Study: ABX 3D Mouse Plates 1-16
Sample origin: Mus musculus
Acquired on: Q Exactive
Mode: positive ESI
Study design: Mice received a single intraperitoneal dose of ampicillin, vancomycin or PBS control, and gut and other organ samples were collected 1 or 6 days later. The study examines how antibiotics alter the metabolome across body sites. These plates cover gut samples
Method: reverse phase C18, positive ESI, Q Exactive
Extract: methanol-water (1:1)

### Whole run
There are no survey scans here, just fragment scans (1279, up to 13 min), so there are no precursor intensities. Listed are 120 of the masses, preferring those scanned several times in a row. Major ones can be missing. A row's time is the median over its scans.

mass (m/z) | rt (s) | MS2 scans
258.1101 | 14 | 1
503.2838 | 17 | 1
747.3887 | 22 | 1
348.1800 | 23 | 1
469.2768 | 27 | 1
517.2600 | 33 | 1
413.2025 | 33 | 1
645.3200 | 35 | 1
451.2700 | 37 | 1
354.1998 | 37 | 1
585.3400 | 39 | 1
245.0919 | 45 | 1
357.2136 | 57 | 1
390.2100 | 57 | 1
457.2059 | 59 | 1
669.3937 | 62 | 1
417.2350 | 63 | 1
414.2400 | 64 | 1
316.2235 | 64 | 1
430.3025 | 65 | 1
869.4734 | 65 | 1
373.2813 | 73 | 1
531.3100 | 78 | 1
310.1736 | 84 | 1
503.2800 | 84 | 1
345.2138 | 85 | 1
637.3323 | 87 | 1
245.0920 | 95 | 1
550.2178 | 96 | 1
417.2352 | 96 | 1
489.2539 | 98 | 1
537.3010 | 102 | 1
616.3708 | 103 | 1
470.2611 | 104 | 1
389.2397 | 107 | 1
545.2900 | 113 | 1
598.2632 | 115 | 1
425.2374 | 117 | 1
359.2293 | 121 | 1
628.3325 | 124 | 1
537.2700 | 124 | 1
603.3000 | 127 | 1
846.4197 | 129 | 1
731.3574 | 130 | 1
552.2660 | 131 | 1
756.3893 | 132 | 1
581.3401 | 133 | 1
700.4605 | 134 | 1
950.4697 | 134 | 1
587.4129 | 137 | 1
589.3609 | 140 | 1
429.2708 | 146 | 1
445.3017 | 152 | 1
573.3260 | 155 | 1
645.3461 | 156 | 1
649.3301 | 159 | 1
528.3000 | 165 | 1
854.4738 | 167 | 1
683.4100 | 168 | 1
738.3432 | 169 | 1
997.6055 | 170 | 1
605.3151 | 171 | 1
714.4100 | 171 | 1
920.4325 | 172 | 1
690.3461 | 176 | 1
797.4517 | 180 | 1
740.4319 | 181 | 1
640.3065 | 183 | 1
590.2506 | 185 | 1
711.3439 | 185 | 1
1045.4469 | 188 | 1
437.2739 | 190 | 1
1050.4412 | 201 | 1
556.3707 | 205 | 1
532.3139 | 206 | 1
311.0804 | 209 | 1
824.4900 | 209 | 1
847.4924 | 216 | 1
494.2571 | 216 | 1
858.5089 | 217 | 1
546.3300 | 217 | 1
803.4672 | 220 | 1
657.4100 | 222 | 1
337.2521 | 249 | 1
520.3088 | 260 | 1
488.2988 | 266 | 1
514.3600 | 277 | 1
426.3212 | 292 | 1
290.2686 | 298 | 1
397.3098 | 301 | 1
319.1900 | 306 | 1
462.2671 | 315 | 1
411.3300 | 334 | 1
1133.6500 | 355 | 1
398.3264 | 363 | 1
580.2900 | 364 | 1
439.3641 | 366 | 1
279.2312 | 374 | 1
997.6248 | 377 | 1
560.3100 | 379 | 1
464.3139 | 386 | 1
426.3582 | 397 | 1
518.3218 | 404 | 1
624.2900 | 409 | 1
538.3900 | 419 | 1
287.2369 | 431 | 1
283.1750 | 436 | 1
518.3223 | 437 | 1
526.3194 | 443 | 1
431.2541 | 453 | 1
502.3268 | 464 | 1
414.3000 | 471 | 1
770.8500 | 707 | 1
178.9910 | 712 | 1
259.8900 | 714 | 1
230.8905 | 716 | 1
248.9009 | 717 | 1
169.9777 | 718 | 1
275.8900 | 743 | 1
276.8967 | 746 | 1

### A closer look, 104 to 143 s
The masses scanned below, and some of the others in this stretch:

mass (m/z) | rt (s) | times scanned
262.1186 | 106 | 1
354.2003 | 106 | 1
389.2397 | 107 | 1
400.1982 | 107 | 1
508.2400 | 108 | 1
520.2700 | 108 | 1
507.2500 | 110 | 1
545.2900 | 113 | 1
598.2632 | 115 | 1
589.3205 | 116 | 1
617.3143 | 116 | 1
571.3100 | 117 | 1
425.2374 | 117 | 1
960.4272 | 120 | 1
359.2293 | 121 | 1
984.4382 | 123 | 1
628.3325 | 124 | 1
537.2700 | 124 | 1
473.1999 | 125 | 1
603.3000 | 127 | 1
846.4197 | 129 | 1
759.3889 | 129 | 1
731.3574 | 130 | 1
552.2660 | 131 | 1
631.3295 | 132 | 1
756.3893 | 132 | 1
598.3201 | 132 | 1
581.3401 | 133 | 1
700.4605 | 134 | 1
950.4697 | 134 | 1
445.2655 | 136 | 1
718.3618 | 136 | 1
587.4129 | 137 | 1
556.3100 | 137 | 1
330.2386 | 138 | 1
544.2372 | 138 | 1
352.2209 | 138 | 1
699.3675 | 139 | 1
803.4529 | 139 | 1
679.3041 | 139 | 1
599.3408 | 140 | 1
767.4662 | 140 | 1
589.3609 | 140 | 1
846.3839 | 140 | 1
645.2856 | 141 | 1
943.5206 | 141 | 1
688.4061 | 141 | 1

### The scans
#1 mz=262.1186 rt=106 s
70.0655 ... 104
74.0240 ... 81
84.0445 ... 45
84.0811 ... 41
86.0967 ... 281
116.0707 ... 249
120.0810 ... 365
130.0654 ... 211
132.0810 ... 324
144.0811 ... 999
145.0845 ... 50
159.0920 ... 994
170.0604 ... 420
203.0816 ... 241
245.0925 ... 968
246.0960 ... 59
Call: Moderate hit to Trp-gly, NC(Cc1c[nH]c2ccccc12)C(=O)NCC(=O)O; C13H15N3O3 as [M+H]+. The formula is firmer than the structure. (Carboxylic acids and derivatives)

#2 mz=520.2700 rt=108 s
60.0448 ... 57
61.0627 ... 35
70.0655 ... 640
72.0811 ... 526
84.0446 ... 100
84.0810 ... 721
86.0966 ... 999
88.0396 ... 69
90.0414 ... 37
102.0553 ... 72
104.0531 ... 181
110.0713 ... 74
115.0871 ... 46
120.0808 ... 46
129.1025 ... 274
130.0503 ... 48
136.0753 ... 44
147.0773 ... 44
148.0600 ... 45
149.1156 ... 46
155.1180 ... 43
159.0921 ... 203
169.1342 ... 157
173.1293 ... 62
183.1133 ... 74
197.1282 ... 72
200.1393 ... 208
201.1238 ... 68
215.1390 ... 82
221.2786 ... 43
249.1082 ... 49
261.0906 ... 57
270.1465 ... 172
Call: By mass alone: 159.0921 C10H11N2+, 86.0966 C5H12N+, 84.0810 C5H10N+, 72.0811 C4H10N+, 70.0655 C4H8N+. Often a marker: 159.0921 (tryptophan immonium), 86.0966 (leucine or isoleucine immonium), 84.0810 (lysine or pipecolate immonium); isomers are possible.

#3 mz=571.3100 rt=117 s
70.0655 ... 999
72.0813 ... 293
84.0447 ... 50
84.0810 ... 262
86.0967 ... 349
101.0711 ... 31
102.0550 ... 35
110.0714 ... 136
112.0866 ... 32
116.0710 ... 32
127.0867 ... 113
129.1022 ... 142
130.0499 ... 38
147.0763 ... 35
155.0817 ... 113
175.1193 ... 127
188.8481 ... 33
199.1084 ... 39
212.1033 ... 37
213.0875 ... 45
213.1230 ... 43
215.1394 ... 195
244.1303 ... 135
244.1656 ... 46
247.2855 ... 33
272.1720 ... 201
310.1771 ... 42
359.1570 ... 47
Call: By mass alone: 110.0714 C5H8N3+, 86.0967 C5H12N+, 84.0810 C5H10N+, 72.0813 C4H10N+, 70.0655 C4H8N+. Often a marker: 86.0967 (leucine or isoleucine immonium), 84.0810 (lysine or pipecolate immonium), 70.0655 (proline immonium); isomers are possible.

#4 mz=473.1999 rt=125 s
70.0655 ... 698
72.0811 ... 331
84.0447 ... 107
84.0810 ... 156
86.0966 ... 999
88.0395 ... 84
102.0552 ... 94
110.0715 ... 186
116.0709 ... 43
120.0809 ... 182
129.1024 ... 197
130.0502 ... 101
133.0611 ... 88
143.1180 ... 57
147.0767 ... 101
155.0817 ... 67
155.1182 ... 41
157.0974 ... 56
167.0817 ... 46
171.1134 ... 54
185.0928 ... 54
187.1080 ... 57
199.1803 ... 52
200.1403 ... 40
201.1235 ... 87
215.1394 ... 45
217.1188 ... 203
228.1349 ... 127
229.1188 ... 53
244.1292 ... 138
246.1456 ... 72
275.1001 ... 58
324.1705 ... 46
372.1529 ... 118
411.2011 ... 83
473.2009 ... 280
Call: Likely formula C21H30N4O7 ([M+Na]+, ion C21H30N4NaO7+). (p = 0.87) Class: Polypeptides. This ion alone may not settle the call.

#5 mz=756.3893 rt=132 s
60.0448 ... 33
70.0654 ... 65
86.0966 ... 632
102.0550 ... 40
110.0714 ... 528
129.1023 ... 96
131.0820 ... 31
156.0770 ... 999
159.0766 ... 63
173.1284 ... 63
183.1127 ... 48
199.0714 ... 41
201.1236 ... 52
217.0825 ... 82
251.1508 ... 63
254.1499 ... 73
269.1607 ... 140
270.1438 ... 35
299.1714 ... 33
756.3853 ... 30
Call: Assigned product ions: 156.0770 C6H10N3O2+, 110.0714 C5H8N3+, 86.0966 C5H12N+. Ion formula C32H54N9O12+; adduct and structure open. (p = 0.94) Class: Polypeptides.

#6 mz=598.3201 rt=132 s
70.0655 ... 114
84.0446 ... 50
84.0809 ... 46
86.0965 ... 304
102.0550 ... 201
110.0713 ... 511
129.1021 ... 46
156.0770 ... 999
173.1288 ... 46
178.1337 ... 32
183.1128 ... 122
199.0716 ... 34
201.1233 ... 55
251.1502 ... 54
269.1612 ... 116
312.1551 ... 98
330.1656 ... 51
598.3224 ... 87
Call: Assigned ions: 156.0770 C6H10N3O2+, 110.0713 C5H8N3+. Likely formula C26H43N7O9 ([M+H]+, ion C26H44N7O9+). (p = 0.97)

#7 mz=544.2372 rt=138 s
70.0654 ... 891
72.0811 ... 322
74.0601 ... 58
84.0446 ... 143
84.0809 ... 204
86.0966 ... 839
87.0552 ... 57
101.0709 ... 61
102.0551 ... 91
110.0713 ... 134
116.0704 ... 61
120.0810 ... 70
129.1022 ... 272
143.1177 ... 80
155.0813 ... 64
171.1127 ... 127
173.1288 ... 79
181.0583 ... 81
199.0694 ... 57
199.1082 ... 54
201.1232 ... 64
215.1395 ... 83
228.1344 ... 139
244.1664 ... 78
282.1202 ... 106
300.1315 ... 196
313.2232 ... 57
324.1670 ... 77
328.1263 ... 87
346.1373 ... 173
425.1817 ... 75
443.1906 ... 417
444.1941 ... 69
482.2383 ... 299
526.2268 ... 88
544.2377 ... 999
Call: Likely formula C24H35N5O8 ([M+Na]+, ion C24H35N5NaO8+). (p = 0.92) Class: Polypeptides. This ion alone may not settle the call.

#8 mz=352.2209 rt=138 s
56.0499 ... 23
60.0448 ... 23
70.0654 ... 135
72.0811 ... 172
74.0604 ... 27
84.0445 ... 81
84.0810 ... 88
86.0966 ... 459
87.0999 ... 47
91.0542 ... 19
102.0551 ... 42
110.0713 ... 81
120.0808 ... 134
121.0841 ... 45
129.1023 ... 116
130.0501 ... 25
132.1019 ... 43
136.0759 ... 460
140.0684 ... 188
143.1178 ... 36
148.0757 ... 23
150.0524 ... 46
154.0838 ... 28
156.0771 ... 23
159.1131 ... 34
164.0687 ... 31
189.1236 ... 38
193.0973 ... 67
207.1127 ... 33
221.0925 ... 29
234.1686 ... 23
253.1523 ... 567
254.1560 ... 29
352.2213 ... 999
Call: Peaks explained: 253.1523 C11H22N2NaO3+, 140.0684 C5H11NNaO2+, 136.0759 C8H10NO+, 86.0966 C5H12N+, 72.0811 C4H10N+, 70.0654 C4H8N+. Likely formula C16H31N3O4 ([M+Na]+, ion C16H31N3NaO4+). (p = 0.86)

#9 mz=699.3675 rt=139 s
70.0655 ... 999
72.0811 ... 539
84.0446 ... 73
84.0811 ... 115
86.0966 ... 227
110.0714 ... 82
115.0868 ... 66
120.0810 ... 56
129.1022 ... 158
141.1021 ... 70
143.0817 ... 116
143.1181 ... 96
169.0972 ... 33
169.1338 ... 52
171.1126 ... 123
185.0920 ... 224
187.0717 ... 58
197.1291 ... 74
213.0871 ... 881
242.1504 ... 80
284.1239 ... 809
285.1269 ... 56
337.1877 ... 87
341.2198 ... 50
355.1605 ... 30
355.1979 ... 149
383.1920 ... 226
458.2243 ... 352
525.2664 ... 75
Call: Fragments: 284.1239 C12H18N3O5+, 213.0871 C9H13N2O4+, 72.0811 C4H10N+, 70.0655 C4H8N+. Likely formula C30H50N8O11 ([M+H]+, ion C30H51N8O11+). (p = 0.84) Class: Polypeptides.

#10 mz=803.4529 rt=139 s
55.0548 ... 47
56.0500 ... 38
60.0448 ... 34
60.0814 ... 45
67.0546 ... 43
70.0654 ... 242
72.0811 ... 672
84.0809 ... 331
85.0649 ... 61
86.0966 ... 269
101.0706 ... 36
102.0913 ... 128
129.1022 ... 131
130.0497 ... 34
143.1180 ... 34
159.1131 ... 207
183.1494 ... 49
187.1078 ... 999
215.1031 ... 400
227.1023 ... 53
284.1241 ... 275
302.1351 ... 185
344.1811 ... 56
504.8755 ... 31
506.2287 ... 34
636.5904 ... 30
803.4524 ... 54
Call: By mass alone: 159.1131 C7H15N2O2+, 86.0966 C5H12N+, 84.0809 C5H10N+, 72.0811 C4H10N+, 70.0654 C4H8N+. Often a marker: 86.0966 (leucine or isoleucine immonium), 84.0809 (lysine or pipecolate immonium), 70.0654 (proline immonium); isomers are possible.

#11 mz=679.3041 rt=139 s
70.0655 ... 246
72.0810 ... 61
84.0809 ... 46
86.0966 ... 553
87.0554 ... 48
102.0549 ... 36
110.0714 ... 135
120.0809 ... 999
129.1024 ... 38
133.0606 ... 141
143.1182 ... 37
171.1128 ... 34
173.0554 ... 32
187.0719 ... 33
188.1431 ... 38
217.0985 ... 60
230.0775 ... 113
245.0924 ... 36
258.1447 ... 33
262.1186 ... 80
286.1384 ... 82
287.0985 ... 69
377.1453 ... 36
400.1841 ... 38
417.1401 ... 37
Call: By mass alone: 120.0809 C8H10N+, 110.0714 C5H8N3+, 86.0966 C5H12N+, 72.0810 C4H10N+, 70.0655 C4H8N+. Often a marker: 120.0809 (phenylalanine immonium), 86.0966 (leucine or isoleucine immonium), 70.0655 (proline immonium); isomers are possible.

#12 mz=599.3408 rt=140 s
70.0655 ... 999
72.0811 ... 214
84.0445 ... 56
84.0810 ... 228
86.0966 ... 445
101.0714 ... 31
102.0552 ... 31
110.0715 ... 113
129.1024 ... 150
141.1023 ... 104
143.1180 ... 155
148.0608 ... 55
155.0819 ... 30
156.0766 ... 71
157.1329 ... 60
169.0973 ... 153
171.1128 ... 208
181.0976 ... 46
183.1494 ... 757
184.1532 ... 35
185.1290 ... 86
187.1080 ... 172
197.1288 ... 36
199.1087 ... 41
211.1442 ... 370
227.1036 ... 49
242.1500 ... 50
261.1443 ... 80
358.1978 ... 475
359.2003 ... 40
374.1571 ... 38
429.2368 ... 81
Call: Ion formula probably C27H47N6O9+. (p = 0.67)

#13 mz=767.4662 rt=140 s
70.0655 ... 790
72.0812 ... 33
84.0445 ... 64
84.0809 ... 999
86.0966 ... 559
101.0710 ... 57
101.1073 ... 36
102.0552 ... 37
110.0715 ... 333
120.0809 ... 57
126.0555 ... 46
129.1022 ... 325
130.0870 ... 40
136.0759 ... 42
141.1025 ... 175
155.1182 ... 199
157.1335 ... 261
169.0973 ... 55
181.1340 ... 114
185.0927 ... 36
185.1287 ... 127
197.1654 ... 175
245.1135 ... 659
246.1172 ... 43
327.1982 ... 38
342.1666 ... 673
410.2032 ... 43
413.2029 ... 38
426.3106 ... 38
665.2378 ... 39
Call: Fragments: 84.0809 C5H10N+, 70.0655 C4H8N+. Likely formula C36H62N8O10 ([M+H]+, ion C36H63N8O10+). (p = 0.77)

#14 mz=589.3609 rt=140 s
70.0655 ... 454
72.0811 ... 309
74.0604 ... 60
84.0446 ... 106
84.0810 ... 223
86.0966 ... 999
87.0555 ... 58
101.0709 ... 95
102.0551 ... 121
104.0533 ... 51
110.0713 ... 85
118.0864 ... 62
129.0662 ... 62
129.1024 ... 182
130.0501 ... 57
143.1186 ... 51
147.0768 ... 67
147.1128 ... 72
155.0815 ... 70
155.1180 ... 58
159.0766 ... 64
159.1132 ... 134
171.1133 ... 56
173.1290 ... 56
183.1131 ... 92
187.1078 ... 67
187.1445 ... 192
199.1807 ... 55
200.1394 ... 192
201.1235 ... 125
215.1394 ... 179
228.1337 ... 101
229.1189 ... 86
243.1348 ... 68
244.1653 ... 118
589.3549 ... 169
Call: By mass alone: 159.1132 C7H15N2O2+, 86.0966 C5H12N+, 84.0810 C5H10N+, 72.0811 C4H10N+, 70.0655 C4H8N+. Often a marker: 86.0966 (leucine or isoleucine immonium), 84.0810 (lysine or pipecolate immonium), 70.0655 (proline immonium); isomers are possible.

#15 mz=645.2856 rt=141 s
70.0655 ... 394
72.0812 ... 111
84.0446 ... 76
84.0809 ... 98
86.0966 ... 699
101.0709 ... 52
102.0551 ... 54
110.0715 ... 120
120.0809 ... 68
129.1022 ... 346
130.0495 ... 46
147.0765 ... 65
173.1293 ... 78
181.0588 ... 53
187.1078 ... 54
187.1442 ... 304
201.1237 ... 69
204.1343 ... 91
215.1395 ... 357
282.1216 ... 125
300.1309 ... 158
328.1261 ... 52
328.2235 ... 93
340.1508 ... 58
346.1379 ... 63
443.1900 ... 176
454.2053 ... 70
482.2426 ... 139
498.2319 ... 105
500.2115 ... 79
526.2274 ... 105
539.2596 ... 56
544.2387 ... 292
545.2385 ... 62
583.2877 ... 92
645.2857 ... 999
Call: Likely formula C28H42N6O10 ([M+Na]+, ion C28H42N6NaO10+). (p = 0.91) Class: Polypeptides. This ion alone may not settle the call.

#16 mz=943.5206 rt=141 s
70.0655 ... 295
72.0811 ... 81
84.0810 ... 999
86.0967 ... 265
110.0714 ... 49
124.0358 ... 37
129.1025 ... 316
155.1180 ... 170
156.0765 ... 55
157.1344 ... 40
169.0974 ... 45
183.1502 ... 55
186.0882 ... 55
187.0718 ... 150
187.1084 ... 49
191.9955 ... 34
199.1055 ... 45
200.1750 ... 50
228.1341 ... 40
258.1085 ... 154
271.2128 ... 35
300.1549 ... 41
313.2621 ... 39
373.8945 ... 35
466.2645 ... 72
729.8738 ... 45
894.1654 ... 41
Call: By mass alone: 155.1180 C8H15N2O+, 86.0967 C5H12N+, 84.0810 C5H10N+, 72.0811 C4H10N+, 70.0655 C4H8N+. Often a marker: 86.0967 (leucine or isoleucine immonium), 84.0810 (lysine or pipecolate immonium), 70.0655 (proline immonium); isomers are possible.

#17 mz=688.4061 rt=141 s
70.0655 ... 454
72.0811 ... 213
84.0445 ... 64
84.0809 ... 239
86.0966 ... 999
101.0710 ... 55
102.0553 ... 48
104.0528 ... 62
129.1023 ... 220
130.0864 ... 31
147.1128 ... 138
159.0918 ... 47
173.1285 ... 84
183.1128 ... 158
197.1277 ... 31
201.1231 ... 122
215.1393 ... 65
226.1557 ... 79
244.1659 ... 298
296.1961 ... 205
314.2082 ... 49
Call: Ion formula probably C31H58N7O8S+. (p = 0.71).
Ranked candidates for C31H57N7O8S [M+H]+: 21% CCC(C)C(NC(=O)C(NC(=O)C(N)C(C)C)C(C)O)C(=O)NC(CCSC)C(=O)N1CCCC1C(=O)NC(CCCCN)C(=O)O | 79% not listed

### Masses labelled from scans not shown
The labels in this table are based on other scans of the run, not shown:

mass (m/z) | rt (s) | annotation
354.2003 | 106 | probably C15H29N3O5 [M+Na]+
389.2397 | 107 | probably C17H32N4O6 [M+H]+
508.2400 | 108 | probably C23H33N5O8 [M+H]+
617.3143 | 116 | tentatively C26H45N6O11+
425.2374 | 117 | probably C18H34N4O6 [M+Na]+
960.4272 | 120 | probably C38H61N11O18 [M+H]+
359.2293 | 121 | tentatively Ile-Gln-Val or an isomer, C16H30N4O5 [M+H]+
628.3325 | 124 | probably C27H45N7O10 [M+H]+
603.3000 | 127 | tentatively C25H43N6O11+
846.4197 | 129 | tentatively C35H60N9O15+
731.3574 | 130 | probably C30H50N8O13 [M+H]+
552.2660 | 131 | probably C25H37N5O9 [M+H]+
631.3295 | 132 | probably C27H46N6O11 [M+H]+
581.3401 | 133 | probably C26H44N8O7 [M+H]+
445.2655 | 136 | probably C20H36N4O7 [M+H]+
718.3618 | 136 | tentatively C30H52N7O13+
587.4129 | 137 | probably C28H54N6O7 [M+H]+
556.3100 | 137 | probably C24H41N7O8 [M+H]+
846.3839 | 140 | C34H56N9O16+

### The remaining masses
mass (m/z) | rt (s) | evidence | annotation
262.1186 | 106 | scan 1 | tentatively Trp-gly or an isomer, C13H15N3O3 [M+H]+
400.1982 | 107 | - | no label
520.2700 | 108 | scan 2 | no label
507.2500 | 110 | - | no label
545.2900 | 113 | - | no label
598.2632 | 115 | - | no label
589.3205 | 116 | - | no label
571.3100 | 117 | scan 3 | no label
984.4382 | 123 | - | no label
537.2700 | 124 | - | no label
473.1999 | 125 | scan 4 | probably C21H30N4O7 [M+Na]+
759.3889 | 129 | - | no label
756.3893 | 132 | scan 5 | C32H54N9O12+
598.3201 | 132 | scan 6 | probably C26H43N7O9 [M+H]+
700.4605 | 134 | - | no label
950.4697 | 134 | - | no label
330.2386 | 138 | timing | probably [M+H]+ of the molecule that gives 352.2209 (C16H31N3O4)
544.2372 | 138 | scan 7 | probably C24H35N5O8 [M+Na]+
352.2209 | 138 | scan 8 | probably C16H31N3O4 [M+Na]+
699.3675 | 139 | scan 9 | probably C30H50N8O11 [M+H]+
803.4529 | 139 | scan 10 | no label
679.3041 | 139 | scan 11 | no label
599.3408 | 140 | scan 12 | tentatively C27H47N6O9+
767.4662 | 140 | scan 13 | probably C36H62N8O10 [M+H]+
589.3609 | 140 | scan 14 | no label
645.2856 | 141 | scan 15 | probably C28H42N6O10 [M+Na]+
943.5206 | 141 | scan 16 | no label
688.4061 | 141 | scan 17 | tentatively C31H58N7O8S+

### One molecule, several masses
- At 138 s, 2 masses probably come from one molecule, C16H31N3O4: 352.2209 [M+Na]+ and 330.2386 [M+H]+.